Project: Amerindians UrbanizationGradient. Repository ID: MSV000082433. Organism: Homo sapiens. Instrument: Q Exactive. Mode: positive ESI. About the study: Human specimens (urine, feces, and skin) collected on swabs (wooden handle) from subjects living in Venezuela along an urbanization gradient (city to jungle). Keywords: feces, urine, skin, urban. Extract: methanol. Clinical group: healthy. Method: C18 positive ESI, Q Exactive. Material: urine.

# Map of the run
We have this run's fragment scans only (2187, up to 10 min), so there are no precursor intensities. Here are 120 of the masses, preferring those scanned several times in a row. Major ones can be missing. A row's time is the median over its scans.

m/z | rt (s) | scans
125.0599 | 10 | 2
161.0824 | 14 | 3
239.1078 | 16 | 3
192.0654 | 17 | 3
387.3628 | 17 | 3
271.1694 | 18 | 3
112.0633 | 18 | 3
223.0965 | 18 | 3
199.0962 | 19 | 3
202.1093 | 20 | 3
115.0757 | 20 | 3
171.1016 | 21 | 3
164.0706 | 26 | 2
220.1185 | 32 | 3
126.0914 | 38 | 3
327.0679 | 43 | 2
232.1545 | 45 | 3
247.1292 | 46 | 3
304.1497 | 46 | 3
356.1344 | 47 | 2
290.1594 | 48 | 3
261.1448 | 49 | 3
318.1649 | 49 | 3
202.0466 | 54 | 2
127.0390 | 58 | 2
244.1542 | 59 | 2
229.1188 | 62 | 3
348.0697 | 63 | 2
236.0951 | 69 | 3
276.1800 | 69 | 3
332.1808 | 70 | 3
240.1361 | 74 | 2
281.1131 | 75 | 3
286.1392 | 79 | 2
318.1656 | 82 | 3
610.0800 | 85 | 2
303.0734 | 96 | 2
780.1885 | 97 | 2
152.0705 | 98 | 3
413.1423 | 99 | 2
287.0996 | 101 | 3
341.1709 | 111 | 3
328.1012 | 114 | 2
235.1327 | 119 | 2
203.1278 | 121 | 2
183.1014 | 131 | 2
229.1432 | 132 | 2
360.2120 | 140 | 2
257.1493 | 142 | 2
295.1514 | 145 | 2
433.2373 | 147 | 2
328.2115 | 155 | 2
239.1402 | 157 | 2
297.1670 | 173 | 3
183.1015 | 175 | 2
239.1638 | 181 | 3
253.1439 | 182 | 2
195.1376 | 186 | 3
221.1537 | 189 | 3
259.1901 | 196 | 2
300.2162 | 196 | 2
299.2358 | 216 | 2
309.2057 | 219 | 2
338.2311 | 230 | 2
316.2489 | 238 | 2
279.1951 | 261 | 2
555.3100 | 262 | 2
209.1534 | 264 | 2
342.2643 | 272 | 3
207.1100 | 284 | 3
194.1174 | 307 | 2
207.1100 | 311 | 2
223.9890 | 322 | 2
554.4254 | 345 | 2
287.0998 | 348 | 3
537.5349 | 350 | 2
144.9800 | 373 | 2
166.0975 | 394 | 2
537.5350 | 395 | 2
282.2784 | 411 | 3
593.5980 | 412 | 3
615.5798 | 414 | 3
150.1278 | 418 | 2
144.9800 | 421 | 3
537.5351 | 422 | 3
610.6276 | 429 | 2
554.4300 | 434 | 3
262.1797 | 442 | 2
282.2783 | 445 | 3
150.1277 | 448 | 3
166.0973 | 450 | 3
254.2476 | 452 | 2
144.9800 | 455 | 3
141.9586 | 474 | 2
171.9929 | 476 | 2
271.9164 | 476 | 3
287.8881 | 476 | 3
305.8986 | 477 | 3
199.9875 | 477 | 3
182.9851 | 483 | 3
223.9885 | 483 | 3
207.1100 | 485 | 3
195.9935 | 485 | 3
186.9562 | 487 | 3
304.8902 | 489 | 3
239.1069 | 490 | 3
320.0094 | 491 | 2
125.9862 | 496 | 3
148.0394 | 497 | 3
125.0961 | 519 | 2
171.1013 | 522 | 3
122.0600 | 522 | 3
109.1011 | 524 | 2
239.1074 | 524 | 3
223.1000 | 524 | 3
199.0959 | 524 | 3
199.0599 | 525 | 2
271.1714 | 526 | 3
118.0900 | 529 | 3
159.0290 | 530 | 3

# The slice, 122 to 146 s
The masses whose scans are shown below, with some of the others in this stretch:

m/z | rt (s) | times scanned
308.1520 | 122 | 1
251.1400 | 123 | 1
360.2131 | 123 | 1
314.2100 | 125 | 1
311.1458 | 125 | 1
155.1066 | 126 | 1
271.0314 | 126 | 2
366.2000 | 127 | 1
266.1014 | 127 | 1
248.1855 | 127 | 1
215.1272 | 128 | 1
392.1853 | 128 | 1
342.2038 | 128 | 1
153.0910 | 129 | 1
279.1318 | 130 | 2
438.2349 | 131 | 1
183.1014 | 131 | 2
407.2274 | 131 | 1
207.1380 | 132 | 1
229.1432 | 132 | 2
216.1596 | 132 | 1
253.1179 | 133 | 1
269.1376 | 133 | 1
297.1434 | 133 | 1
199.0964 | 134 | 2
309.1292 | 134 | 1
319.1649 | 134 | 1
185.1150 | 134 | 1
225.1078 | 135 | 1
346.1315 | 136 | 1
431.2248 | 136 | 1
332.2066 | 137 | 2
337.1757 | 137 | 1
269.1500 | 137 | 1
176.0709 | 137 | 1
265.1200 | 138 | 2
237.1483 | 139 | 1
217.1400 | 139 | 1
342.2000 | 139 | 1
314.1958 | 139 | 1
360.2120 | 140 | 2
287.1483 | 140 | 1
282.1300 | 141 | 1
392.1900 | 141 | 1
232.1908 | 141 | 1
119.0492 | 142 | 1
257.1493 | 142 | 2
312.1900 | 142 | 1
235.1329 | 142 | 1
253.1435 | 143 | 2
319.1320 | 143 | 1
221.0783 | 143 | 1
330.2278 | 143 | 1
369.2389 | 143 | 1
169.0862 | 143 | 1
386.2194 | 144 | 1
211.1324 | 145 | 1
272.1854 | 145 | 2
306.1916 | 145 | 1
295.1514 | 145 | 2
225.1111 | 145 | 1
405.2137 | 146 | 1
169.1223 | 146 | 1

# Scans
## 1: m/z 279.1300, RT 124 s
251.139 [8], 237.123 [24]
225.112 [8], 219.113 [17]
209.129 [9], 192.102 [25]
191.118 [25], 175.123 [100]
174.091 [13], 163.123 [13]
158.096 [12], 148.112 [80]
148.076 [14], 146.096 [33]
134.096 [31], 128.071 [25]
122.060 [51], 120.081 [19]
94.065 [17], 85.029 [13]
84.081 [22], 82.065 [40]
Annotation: Tentative composition C12H20N2NaO4+. A better scan would help confirm this.
Peak assignments:
- m/z 82.065 C5H8N+ (C7H12NNaO4 lost)
- m/z 84.081 C5H10N+ (C7H10NNaO4 lost)
- m/z 85.029 C4H5O2+ (C8H15N2NaO2 lost)
- m/z 94.065 C6H8N+ (C6H12NNaO4 lost)
- m/z 120.081 C8H10N+ (C4H10NNaO4 lost)
- m/z 122.060 C7H8NO+ (C5H12NNaO3 lost)
- m/z 128.071 C6H10NO2+ (C6H10NNaO2 lost)
- m/z 134.096 C9H12N+ (C3H8NNaO4 lost)
- m/z 146.096 C10H12N+
- m/z 148.076 C9H10NO+
- m/z 148.112 C10H14N+ (C2H6NNaO4 lost)
- m/z 158.096 C11H12N+
- m/z 163.123 C10H15N2+ (C2H5NaO4 lost)
- m/z 174.091 C11H12NO+
- m/z 175.123 C11H15N2+
- m/z 191.118 C11H15N2O+
- m/z 192.102 C11H14NO2+
- m/z 209.129 C11H17N2O2+ (CH3NaO2 lost)
- m/z 219.113 C12H15N2O2+
- m/z 225.112 C12H17O4+ (H3N2Na lost)
- m/z 237.123 C12H17N2O3+

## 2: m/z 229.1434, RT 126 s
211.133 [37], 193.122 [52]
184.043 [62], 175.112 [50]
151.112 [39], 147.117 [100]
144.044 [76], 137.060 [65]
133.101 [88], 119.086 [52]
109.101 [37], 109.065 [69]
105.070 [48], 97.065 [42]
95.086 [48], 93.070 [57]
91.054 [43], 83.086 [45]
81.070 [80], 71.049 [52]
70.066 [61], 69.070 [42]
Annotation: Losses from the precursor: H2O to 211.133, 2 H2O to 193.122, 3 H2O to 175.112, C6H10O4 to 83.086. Low-mass fragments fit 151.112 C10H15O+, 109.101 C8H13+, 109.065 C7H9O+, 97.065 C6H9O+, 95.086 C7H11+, 93.070 C7H9+, 83.086 C6H11+, 81.070 C6H9+, 71.049 C4H7O+, 70.066 C4H8N+, 69.070 C5H9+. Often a marker: 70.066 (proline immonium); isomers are possible. No confident formula. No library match.

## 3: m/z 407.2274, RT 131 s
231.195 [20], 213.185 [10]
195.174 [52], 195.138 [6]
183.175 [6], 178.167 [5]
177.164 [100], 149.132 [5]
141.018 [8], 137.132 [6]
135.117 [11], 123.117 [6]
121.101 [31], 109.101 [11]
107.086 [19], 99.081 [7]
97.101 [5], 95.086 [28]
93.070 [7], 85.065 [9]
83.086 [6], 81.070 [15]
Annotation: C19H35O9+; most likely C19H34O9 as [M+H]+. No structure assigned.
Peak assignments:
- m/z 81.070 C6H9+
- m/z 83.086 C6H11+
- m/z 85.065 C5H9O+
- m/z 93.070 C7H9+
- m/z 95.086 C7H11+
- m/z 97.101 C7H13+
- m/z 99.081 C6H11O+
- m/z 107.086 C8H11+
- m/z 109.101 C8H13+
- m/z 121.101 C9H13+
- m/z 123.117 C9H15+
- m/z 135.117 C10H15+
- m/z 137.132 C10H17+
- m/z 141.018 C6H5O4+
- m/z 149.132 C11H17+
- m/z 177.164 C13H21+
- m/z 183.175 C12H23O+
- m/z 195.138 C12H19O2+
- m/z 195.174 C13H23O+
- m/z 213.185 C13H25O2+ (C6H10O7 lost)
- m/z 231.195 C13H27O3+ (C6H8O6 lost)

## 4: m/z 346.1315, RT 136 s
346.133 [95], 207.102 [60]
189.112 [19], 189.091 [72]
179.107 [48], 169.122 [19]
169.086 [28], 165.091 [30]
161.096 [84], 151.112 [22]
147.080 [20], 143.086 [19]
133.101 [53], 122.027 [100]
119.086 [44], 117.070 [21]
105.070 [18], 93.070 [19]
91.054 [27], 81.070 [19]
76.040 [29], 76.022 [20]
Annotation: C15H24NO6S+; most likely C15H23NO6S as [M+H]+. No structure assigned.
Peak assignments:
- m/z 76.022 C2H6NS+
- m/z 76.040 C2H6NO2+
- m/z 81.070 C6H9+
- m/z 91.054 C7H7+
- m/z 93.070 C7H9+
- m/z 105.070 C8H9+
- m/z 117.070 C9H9+
- m/z 119.086 C9H11+
- m/z 122.027 C3H8NO2S+
- m/z 133.101 C10H13+
- m/z 143.086 C11H11+
- m/z 147.080 C10H11O+ (C5H13NO5S lost)
- m/z 151.112 C10H15O+ (C5H9NO5S lost)
- m/z 161.096 C11H13O+ (C4H11NO5S lost)
- m/z 165.091 C10H13O2+ (C5H11NO4S lost)
- m/z 169.086 C9H13O3+ (C6H11NO3S lost)
- m/z 169.122 C10H17O2+ (C5H7NO4S lost)
- m/z 179.107 C11H15O2+ (C4H9NO4S lost)
- m/z 189.091 C12H13O2+
- m/z 189.112 C9H17O4+ (C6H7NO2S lost)
- m/z 207.102 C12H15O3+ (C3H9NO3S lost)
- m/z 346.133 precursor

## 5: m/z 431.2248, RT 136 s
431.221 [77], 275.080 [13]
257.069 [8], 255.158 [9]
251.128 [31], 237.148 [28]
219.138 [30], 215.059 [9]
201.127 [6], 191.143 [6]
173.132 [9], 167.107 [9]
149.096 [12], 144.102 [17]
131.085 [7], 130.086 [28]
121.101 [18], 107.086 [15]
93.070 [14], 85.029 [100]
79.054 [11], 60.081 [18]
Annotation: Low-mass fragments fit 173.132 C13H17+, 149.096 C10H13O+, 144.102 C7H14NO2+, 131.085 C10H11+, 130.086 C6H12NO2+, 121.101 C9H13+, 107.086 C8H11+, 93.070 C7H9+, 85.029 C4H5O2+, 79.054 C6H7+, 60.081 C3H10N+. Often a marker: 85.029 (the acylcarnitine marker); isomers are possible. No confident formula. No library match.

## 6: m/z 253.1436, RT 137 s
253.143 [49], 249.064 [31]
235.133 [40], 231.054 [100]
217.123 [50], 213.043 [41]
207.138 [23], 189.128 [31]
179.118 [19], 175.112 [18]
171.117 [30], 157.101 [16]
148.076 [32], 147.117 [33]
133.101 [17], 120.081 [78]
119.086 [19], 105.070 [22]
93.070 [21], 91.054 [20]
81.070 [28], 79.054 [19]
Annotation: Losses from the precursor: H2O to 235.133, 2 H2O to 217.123, CH2O2 to 207.138, CH2O2 + H2O to 189.128. Low-mass fragments fit 147.117 C11H15+, 133.101 C10H13+, 120.081 C8H10N+, 119.086 C9H11+, 105.070 C8H9+, 93.070 C7H9+, 91.054 C7H7+, 81.070 C6H9+, 79.054 C6H7+. Often a marker: 120.081 (phenylalanine immonium), 91.054 (benzyl or tropylium); isomers are possible. No confident formula. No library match.

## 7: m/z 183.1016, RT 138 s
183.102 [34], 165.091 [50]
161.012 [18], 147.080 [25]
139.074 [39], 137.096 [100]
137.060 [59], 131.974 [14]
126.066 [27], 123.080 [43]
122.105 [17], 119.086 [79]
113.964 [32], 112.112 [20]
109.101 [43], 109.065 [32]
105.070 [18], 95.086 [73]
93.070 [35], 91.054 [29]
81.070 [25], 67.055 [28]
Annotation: C10H15O3+; most likely C10H14O3 as [M+H]+. No structure assigned. A better scan would help confirm this.
Peak assignments:
- m/z 67.055 C5H7+ (C5H8O3 lost)
- m/z 81.070 C6H9+ (C4H6O3 lost)
- m/z 91.054 C7H7+ (C3H8O3 lost)
- m/z 93.070 C7H9+ (C3H6O3 lost)
- m/z 95.086 C7H11+ (C3H4O3 lost)
- m/z 105.070 C8H9+ (C2H6O3 lost)
- m/z 109.065 C7H9O+ (C3H6O2 lost)
- m/z 109.101 C8H13+ (C2H2O3 lost)
- m/z 119.086 C9H11+ (CH2O2 + H2O lost)
- m/z 123.080 C8H11O+ (C2H4O2 lost)
- m/z 137.060 C8H9O2+ (C2H6O lost)
- m/z 137.096 C9H13O+ (CH2O2 lost)
- m/z 147.080 C10H11O+ (2 H2O lost)
- m/z 165.091 C10H13O2+ (H2O lost)
- m/z 183.102 precursor

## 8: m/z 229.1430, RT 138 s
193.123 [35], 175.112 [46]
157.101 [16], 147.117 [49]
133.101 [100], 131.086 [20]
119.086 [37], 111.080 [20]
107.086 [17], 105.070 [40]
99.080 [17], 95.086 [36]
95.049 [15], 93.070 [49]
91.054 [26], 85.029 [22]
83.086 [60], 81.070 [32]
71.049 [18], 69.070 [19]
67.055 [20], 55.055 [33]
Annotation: Losses from the precursor: 2 H2O to 193.123, 3 H2O to 175.112, C6H10O4 to 83.086. Low-mass fragments fit 107.086 C8H11+, 95.086 C7H11+, 93.070 C7H9+, 85.029 C4H5O2+, 83.086 C6H11+, 81.070 C6H9+, 71.049 C4H7O+, 69.070 C5H9+, 67.055 C5H7+, 55.055 C4H7+. No confident formula. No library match.

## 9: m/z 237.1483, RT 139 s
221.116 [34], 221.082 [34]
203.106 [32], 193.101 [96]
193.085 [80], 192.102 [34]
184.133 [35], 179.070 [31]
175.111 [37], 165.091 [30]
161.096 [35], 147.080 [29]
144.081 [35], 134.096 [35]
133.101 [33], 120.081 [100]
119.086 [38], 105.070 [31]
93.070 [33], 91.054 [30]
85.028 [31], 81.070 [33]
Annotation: Low-mass fragments fit 133.101 C10H13+, 119.086 C9H11+, 105.070 C8H9+, 93.070 C7H9+, 91.054 C7H7+, 85.028 C4H5O2+, 81.070 C6H9+. Often a marker: 91.054 (benzyl or tropylium); isomers are possible. No confident formula. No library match.

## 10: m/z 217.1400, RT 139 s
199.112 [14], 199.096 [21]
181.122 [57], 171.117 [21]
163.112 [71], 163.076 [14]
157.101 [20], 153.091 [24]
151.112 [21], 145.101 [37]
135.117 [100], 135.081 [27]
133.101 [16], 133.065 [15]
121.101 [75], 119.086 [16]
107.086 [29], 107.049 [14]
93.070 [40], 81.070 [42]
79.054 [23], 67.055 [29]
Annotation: No confident formula. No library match.

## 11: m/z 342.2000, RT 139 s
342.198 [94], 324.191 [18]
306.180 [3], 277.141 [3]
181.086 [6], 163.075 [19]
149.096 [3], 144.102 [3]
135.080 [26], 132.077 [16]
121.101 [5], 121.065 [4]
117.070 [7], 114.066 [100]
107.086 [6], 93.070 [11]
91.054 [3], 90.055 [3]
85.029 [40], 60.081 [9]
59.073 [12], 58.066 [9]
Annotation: Losses from the precursor: H2O to 324.191. Low-mass fragments fit 117.070 C9H9+, 107.086 C8H11+, 93.070 C7H9+, 85.029 C4H5O2+, 60.081 C3H10N+, 58.066 C3H8N+. Often a marker: 85.029 (the acylcarnitine marker); isomers are possible. Tentative formulas, best first: C14H29N3NaO5+, score 0.21. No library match.

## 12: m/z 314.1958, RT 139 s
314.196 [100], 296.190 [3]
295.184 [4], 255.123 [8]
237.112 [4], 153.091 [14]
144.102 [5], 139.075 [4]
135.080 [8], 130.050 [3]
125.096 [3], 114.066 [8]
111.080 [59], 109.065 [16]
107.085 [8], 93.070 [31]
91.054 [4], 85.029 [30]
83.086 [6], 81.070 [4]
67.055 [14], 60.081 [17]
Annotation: Lipid: CAR 9:2;O (C16H27NO5, [M+H]+). Only the carbons, unsaturation and extra oxygens of the chain are known.
Peak assignments:
- m/z 60.081 C3H10N+
- m/z 67.055 C5H7+
- m/z 81.070 C6H9+
- m/z 83.086 C6H11+
- m/z 85.029 C4H5O2+
- m/z 91.054 C7H7+
- m/z 93.070 C7H9+
- m/z 107.085 C8H11+
- m/z 109.065 C7H9O+
- m/z 111.080 C7H11O+
- m/z 125.096 C8H13O+ (C8H15NO4 lost)
- m/z 130.050 C5H8NO3+ (C11H20O2 lost)
- m/z 135.080 C9H11O+ (C7H17NO4 lost)
- m/z 139.075 C8H11O2+ (C8H17NO3 lost)
- m/z 144.102 C7H14NO2+ (C9H14O3 lost)
- m/z 153.091 C9H13O2+ (C7H15NO3 lost)
- m/z 237.112 C13H17O4+
- m/z 255.123 C13H19O5+ (C3H9N lost)
- m/z 314.196 precursor

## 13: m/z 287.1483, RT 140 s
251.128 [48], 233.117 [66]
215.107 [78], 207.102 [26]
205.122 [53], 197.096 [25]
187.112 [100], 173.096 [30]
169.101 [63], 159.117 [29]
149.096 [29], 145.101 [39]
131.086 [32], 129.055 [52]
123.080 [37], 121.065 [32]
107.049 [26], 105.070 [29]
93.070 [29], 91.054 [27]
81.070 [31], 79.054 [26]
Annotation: C14H23O6+; most likely C14H22O6 as [M+H]+. No structure assigned.
Peak assignments:
- m/z 79.054 C6H7+
- m/z 81.070 C6H9+
- m/z 91.054 C7H7+ (C7H16O6 lost)
- m/z 93.070 C7H9+ (C7H14O6 lost)
- m/z 105.070 C8H9+ (C6H14O6 lost)
- m/z 107.049 C7H7O+ (C7H16O5 lost)
- m/z 121.065 C8H9O+ (C6H14O5 lost)
- m/z 123.080 C8H11O+ (C6H12O5 lost)
- m/z 129.055 C6H9O3+ (C8H14O3 lost)
- m/z 131.086 C10H11+
- m/z 145.101 C11H13+
- m/z 149.096 C10H13O+ (C4H10O5 lost)
- m/z 159.117 C12H15+
- m/z 169.101 C13H13+
- m/z 173.096 C12H13O+
- m/z 187.112 C13H15O+
- m/z 197.096 C14H13O+
- m/z 205.122 C13H17O2+
- m/z 207.102 C12H15O3+
- m/z 215.107 C14H15O2+
- m/z 233.117 C14H17O3+ (3 H2O lost)
- m/z 251.128 C14H19O4+ (2 H2O lost)

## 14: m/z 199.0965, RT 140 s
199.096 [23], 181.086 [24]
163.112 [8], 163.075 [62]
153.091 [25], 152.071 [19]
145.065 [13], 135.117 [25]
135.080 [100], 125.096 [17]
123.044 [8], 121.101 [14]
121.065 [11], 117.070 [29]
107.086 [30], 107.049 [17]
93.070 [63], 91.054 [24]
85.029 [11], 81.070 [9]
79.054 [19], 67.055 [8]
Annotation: Composition C10H15O4+; not identified further.
Peak assignments:
- m/z 67.055 C5H7+ (C5H8O4 lost)
- m/z 79.054 C6H7+ (C4H8O4 lost)
- m/z 81.070 C6H9+ (C4H6O4 lost)
- m/z 85.029 C4H5O2+ (C6H10O2 lost)
- m/z 91.054 C7H7+ (C3H8O4 lost)
- m/z 93.070 C7H9+ (C3H6O4 lost)
- m/z 107.049 C7H7O+ (C3H8O3 lost)
- m/z 107.086 C8H11+ (C2H4O4 lost)
- m/z 117.070 C9H9+
- m/z 121.065 C8H9O+ (C2H6O3 lost)
- m/z 121.101 C9H13+ (CH2O4 lost)
- m/z 123.044 C7H7O2+ (C3H8O2 lost)
- m/z 125.096 C8H13O+ (C2H2O3 lost)
- m/z 135.080 C9H11O+ (CH2O2 + H2O lost)
- m/z 145.065 C10H9O+ (3 H2O lost)
- m/z 153.091 C9H13O2+ (CH2O2 lost)
- m/z 163.075 C10H11O2+ (2 H2O lost)
- m/z 181.086 C10H13O3+ (H2O lost)
- m/z 199.096 precursor

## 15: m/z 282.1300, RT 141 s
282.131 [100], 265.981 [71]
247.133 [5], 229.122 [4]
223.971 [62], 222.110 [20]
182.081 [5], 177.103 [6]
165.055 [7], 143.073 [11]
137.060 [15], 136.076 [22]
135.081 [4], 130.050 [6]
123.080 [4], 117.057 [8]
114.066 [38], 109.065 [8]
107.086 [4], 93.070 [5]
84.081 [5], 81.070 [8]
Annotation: Losses from the precursor: C2H4O2 to 222.110. Low-mass fragments fit 130.050 C5H8NO3+, 123.080 C8H11O+, 114.066 C4H8N3O+, 109.065 C7H9O+, 107.086 C8H11+, 93.070 C7H9+, 84.081 C5H10N+, 81.070 C6H9+. No confident formula. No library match.

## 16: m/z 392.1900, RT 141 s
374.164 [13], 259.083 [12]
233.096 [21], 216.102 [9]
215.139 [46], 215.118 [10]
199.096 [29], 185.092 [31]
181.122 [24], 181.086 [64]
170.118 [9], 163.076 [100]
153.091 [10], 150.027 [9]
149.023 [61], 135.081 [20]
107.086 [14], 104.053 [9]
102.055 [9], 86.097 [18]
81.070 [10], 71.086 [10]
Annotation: Tentative composition C17H30NO9+.
Structure candidates for C17H26O9 [M+NH4]+, most likely first:
- 8-Epideoxyloganin, COC(=O)C1=COC(OC2OC(CO)C(O)C(O)C2O)C2C(C)CCC12 19%
- something else 81%
Peak assignments:
- m/z 71.086 C5H11+
- m/z 81.070 C6H9+
- m/z 107.086 C8H11+
- m/z 135.081 C9H11O+
- m/z 149.023 C8H5O3+
- m/z 153.091 C9H13O2+
- m/z 163.076 C10H11O2+
- m/z 170.118 C9H16NO2+
- m/z 181.086 C10H13O3+
- m/z 181.122 C11H17O2+
- m/z 199.096 C10H15O4+ (C7H15NO5 lost)
- m/z 259.083 C11H15O7+ (C6H15NO2 lost)

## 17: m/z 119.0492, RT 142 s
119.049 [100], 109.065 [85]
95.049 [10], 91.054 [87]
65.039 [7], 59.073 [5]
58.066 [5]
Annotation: Composition C8H7O+; not identified further.

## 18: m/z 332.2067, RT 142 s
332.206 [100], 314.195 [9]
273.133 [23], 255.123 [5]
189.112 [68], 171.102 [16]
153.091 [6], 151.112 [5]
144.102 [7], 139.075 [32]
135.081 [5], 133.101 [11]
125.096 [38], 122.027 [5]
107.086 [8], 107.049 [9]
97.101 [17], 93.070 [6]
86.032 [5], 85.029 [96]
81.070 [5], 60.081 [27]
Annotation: Lipid: CAR 9:1;O2 (C16H29NO6, [M+H]+).
Peak assignments:
- m/z 60.081 C3H10N+
- m/z 81.070 C6H9+
- m/z 85.029 C4H5O2+
- m/z 93.070 C7H9+
- m/z 97.101 C7H13+
- m/z 107.049 C7H7O+
- m/z 107.086 C8H11+
- m/z 125.096 C8H13O+
- m/z 133.101 C10H13+
- m/z 135.081 C9H11O+
- m/z 139.075 C8H11O2+ (C8H19NO4 lost)
- m/z 144.102 C7H14NO2+ (C9H16O4 lost)
- m/z 151.112 C10H15O+ (C6H15NO5 lost)
- m/z 153.091 C9H13O2+ (C7H17NO4 lost)
- m/z 171.102 C9H15O3+ (C7H15NO3 lost)
- m/z 189.112 C9H17O4+ (C7H13NO2 lost)
- m/z 255.123 C13H19O5+
- m/z 273.133 C13H21O6+ (C3H9N lost)
- m/z 314.195 C16H28NO5+ (H2O lost)
- m/z 332.206 precursor

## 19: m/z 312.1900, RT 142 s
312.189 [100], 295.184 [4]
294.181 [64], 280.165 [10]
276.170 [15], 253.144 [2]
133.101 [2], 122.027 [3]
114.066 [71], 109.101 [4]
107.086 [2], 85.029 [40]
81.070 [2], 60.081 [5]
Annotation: Losses from the precursor: H2O to 294.181, CH4O to 280.165, 2 H2O to 276.170. Tentative formulas, best first: C15H26N3O4+, score 0.81. The first would be C15H25N3O4 as [M+H]+. If C15H26N3O4+: peaks explained: 294.181 C15H24N3O3+, 280.165 C14H22N3O3+, 276.170 C15H22N3O2+, 114.066 C4H8N3O+, 109.101 C8H13+, 85.029 C4H5O2+, 60.081 C3H10N+. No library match.

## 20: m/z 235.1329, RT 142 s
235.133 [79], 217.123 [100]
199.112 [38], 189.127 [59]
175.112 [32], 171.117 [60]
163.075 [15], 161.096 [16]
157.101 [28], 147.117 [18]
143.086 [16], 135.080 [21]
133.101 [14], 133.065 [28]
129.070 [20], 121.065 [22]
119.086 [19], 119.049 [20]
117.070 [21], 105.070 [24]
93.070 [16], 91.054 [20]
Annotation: Composition C14H19O3+; not identified further.
Peak assignments:
- m/z 91.054 C7H7+ (C7H12O3 lost)
- m/z 93.070 C7H9+ (C7H10O3 lost)
- m/z 105.070 C8H9+ (C6H10O3 lost)
- m/z 117.070 C9H9+ (C5H10O3 lost)
- m/z 119.049 C8H7O+ (C6H12O2 lost)
- m/z 119.086 C9H11+ (C5H8O3 lost)
- m/z 121.065 C8H9O+ (C6H10O2 lost)
- m/z 129.070 C10H9+ (C4H10O3 lost)
- m/z 133.065 C9H9O+ (C5H10O2 lost)
- m/z 133.101 C10H13+ (C4H6O3 lost)
- m/z 135.080 C9H11O+ (C5H8O2 lost)
- m/z 143.086 C11H11+ (C3H8O3 lost)
- m/z 147.117 C11H15+ (C3H4O3 lost)
- m/z 157.101 C12H13+ (C2H6O3 lost)
- m/z 161.096 C11H13O+ (C3H6O2 lost)
- m/z 163.075 C10H11O2+ (C4H8O lost)
- m/z 171.117 C13H15+ (CH2O2 + H2O lost)
- m/z 175.112 C12H15O+ (C2H4O2 lost)
- m/z 189.127 C13H17O+ (CH2O2 lost)
- m/z 199.112 C14H15O+ (2 H2O lost)
- m/z 217.123 C14H17O2+ (H2O lost)
- m/z 235.133 precursor

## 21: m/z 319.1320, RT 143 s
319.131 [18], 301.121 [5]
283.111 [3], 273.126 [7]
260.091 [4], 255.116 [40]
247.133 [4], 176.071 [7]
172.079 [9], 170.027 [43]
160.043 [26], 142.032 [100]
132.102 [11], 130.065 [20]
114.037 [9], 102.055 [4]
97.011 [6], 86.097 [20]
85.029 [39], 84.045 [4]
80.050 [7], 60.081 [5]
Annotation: Losses from the precursor: CH2O2 + H2O to 255.116. Tentative formulas, best first: C13H23N2O5S+, score 0.66. The first would be C13H22N2O5S as [M+H]+. If C13H23N2O5S+: peaks explained: 301.121 C13H21N2O4S+, 273.126 C12H21N2O3S+, 255.116 C12H19N2O2S+, 176.071 C10H10NO2+, 172.079 C8H14NOS+, 170.027 C7H8NO2S+, 160.043 C6H10NO2S+, 142.032 C6H8NOS+, 132.102 C6H14NO2+, 130.065 C9H8N+, 114.037 C5H8NS+, 102.055 C4H8NO2+, 97.011 C5H5S+, 86.097 C5H12N+, 85.029 C4H5O2+, 80.050 C5H6N+, 60.081 C3H10N+. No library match.

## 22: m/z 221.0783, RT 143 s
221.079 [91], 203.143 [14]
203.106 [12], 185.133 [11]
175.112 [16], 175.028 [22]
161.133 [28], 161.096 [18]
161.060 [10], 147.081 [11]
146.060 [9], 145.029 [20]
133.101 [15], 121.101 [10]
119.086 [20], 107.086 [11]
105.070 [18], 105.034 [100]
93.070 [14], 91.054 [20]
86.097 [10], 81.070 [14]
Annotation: Low-mass fragments fit 121.101 C9H13+, 119.086 C9H11+, 107.086 C8H11+, 105.070 C8H9+, 93.070 C7H9+, 91.054 C7H7+, 86.097 C5H12N+, 81.070 C6H9+. Often a marker: 91.054 (benzyl or tropylium); isomers are possible. No confident formula. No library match.

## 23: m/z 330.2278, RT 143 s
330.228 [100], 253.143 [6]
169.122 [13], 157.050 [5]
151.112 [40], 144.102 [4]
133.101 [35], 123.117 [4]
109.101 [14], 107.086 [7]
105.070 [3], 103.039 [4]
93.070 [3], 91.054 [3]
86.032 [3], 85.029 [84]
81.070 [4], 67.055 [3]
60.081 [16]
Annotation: Level 3: CAR 10:1;O | C17H31NO5 | [M+H]+.
Peak assignments:
- m/z 60.081 C3H10N+
- m/z 81.070 C6H9+
- m/z 85.029 C4H5O2+
- m/z 91.054 C7H7+
- m/z 103.039 C4H7O3+
- m/z 107.086 C8H11+
- m/z 109.101 C8H13+
- m/z 123.117 C9H15+
- m/z 133.101 C10H13+
- m/z 144.102 C7H14NO2+ (C10H18O3 lost)
- m/z 151.112 C10H15O+ (C7H17NO4 lost)
- m/z 157.050 C7H9O4+ (C10H23NO lost)
- m/z 169.122 C10H17O2+ (C7H15NO3 lost)
- m/z 253.143 C14H21O4+
- m/z 330.228 precursor

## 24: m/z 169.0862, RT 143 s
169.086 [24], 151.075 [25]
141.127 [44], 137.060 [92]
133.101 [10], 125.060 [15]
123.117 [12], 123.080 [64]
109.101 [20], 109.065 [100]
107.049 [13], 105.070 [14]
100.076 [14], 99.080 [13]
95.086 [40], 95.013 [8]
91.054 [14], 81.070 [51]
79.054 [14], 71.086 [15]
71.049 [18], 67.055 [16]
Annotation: Composition C9H13O3+; not identified further. A better scan would help confirm this.
Peak assignments:
- m/z 67.055 C5H7+ (C4H6O3 lost)
- m/z 71.049 C4H7O+ (C5H6O2 lost)
- m/z 71.086 C5H11+ (C4H2O3 lost)
- m/z 79.054 C6H7+ (C3H6O3 lost)
- m/z 81.070 C6H9+ (C3H4O3 lost)
- m/z 91.054 C7H7+ (C2H6O3 lost)
- m/z 95.013 C5H3O2+ (C4H10O lost)
- m/z 95.086 C7H11+ (C2H2O3 lost)
- m/z 99.080 C6H11O+ (C3H2O2 lost)
- m/z 105.070 C8H9+ (CH2O2 + H2O lost)
- m/z 107.049 C7H7O+ (C2H6O2 lost)
- m/z 109.065 C7H9O+ (C2H4O2 lost)
- m/z 123.080 C8H11O+ (CH2O2 lost)
- m/z 125.060 C7H9O2+ (C2H4O lost)
- m/z 137.060 C8H9O2+ (CH4O lost)
- m/z 151.075 C9H11O2+ (H2O lost)
- m/z 169.086 precursor

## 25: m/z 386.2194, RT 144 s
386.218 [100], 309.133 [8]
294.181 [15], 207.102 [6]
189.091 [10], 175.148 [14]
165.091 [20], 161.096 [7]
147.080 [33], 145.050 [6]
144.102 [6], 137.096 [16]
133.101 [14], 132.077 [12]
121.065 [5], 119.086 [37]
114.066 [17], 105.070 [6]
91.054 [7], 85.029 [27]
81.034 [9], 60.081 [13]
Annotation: C19H32NO7+; most likely C19H31NO7 as [M+H]+. No structure assigned. Likely class: Fatty Acyls.
Peak assignments:
- m/z 60.081 C3H10N+
- m/z 81.034 C5H5O+
- m/z 85.029 C4H5O2+
- m/z 91.054 C7H7+
- m/z 105.070 C8H9+
- m/z 119.086 C9H11+
- m/z 121.065 C8H9O+
- m/z 133.101 C10H13+
- m/z 137.096 C9H13O+
- m/z 144.102 C7H14NO2+
- m/z 145.050 C6H9O4+
- m/z 147.080 C10H11O+
- m/z 161.096 C11H13O+
- m/z 165.091 C10H13O2+
- m/z 175.148 C13H19+
- m/z 189.091 C12H13O2+
- m/z 207.102 C12H15O3+ (C7H17NO4 lost)
- m/z 309.133 C16H21O6+
- m/z 386.218 precursor

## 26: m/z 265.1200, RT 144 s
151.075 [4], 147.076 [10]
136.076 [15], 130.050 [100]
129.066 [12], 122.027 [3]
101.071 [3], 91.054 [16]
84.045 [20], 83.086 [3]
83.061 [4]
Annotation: [M+H]+ of C13H16N2O4: Phenylacetylglutamine, NC(=O)CCC(NC(=O)Cc1ccccc1)C(=O)O. Likely class: Carboxylic acids and derivatives.
Structure candidates for C13H16N2O4 [M+H]+, most likely first:
- Phenylacetylglutamine, NC(=O)CCC(NC(=O)Cc1ccccc1)C(=O)O 95%
- something else 5%
Peak assignments:
- m/z 84.045 C4H6NO+ (C9H11NO3 lost)
- m/z 91.054 C7H7+ benzyl/tropylium
- m/z 129.066 C5H9N2O2+ (C8H8O2 lost)
- m/z 130.050 C5H8NO3+ (*C(CCC(N)=O)C(=O)O)
- m/z 136.076 C8H10NO+ (*NC(=O)Cc1ccccc1)
- m/z 147.076 C5H11N2O3+ (*NC(CCC(N)=O)C(=O)O)
- m/z 151.075 C9H11O2+ (C4H6N2O2 lost)

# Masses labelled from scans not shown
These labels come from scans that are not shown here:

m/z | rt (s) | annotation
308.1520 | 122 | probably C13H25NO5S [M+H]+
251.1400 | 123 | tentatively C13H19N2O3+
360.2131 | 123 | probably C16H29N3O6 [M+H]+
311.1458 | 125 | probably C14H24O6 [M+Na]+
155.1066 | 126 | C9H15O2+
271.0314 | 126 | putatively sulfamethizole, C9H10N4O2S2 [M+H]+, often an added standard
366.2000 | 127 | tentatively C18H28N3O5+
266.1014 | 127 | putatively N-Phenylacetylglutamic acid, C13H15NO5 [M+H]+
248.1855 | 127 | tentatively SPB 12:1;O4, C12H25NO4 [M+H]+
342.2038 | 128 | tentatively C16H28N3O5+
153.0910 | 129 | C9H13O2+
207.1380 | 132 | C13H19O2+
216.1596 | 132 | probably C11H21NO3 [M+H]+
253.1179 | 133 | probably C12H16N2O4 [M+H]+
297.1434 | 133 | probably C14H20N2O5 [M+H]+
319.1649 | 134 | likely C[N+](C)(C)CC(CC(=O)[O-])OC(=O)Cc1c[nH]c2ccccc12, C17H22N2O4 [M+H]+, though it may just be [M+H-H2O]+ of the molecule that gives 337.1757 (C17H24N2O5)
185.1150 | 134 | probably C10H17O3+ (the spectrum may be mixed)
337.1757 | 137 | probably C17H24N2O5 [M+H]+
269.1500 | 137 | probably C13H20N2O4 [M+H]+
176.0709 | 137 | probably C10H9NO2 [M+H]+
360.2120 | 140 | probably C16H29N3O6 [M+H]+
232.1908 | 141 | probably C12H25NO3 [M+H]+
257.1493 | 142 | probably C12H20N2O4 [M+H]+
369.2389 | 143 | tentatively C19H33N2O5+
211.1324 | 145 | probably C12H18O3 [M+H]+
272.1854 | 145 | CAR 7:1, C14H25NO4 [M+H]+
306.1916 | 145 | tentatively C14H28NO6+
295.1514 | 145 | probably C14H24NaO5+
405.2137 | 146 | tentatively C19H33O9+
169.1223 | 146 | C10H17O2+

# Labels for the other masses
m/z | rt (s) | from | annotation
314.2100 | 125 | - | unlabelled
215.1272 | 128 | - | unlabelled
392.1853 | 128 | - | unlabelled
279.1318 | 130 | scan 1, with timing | tentatively C12H20N2NaO4+, though it may just be [M+H-H2O]+ of the molecule that gives 297.1434 (C14H20N2O5)
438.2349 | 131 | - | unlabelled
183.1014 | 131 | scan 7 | probably C10H14O3 [M+H]+
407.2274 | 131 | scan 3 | probably C19H34O9 [M+H]+
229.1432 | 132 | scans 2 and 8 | unlabelled
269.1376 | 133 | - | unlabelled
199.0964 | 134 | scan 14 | C10H15O4+
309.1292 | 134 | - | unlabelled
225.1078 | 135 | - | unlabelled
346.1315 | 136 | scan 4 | probably C15H23NO6S [M+H]+
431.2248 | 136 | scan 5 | unlabelled
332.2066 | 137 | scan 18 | CAR 9:1;O2, C16H29NO6 [M+H]+
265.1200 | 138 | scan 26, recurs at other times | Phenylacetylglutamine, C13H16N2O4 [M+H]+ (perhaps background, or a peak's tail)
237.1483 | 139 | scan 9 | unlabelled
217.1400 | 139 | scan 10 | unlabelled
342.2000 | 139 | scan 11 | unlabelled
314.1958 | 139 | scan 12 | CAR 9:2;O, C16H27NO5 [M+H]+
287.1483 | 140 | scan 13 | probably C14H22O6 [M+H]+
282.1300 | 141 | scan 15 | unlabelled
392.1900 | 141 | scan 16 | tentatively C17H30NO9+
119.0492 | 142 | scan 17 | probably C8H7O+
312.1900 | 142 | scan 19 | unlabelled
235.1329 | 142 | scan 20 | C14H19O3+
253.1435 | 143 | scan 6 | unlabelled
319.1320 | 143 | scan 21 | unlabelled
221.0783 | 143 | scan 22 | unlabelled
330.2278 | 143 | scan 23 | CAR 10:1;O, C17H31NO5 [M+H]+
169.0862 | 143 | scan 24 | probably C9H13O3+
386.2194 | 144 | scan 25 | probably C19H31NO7 [M+H]+
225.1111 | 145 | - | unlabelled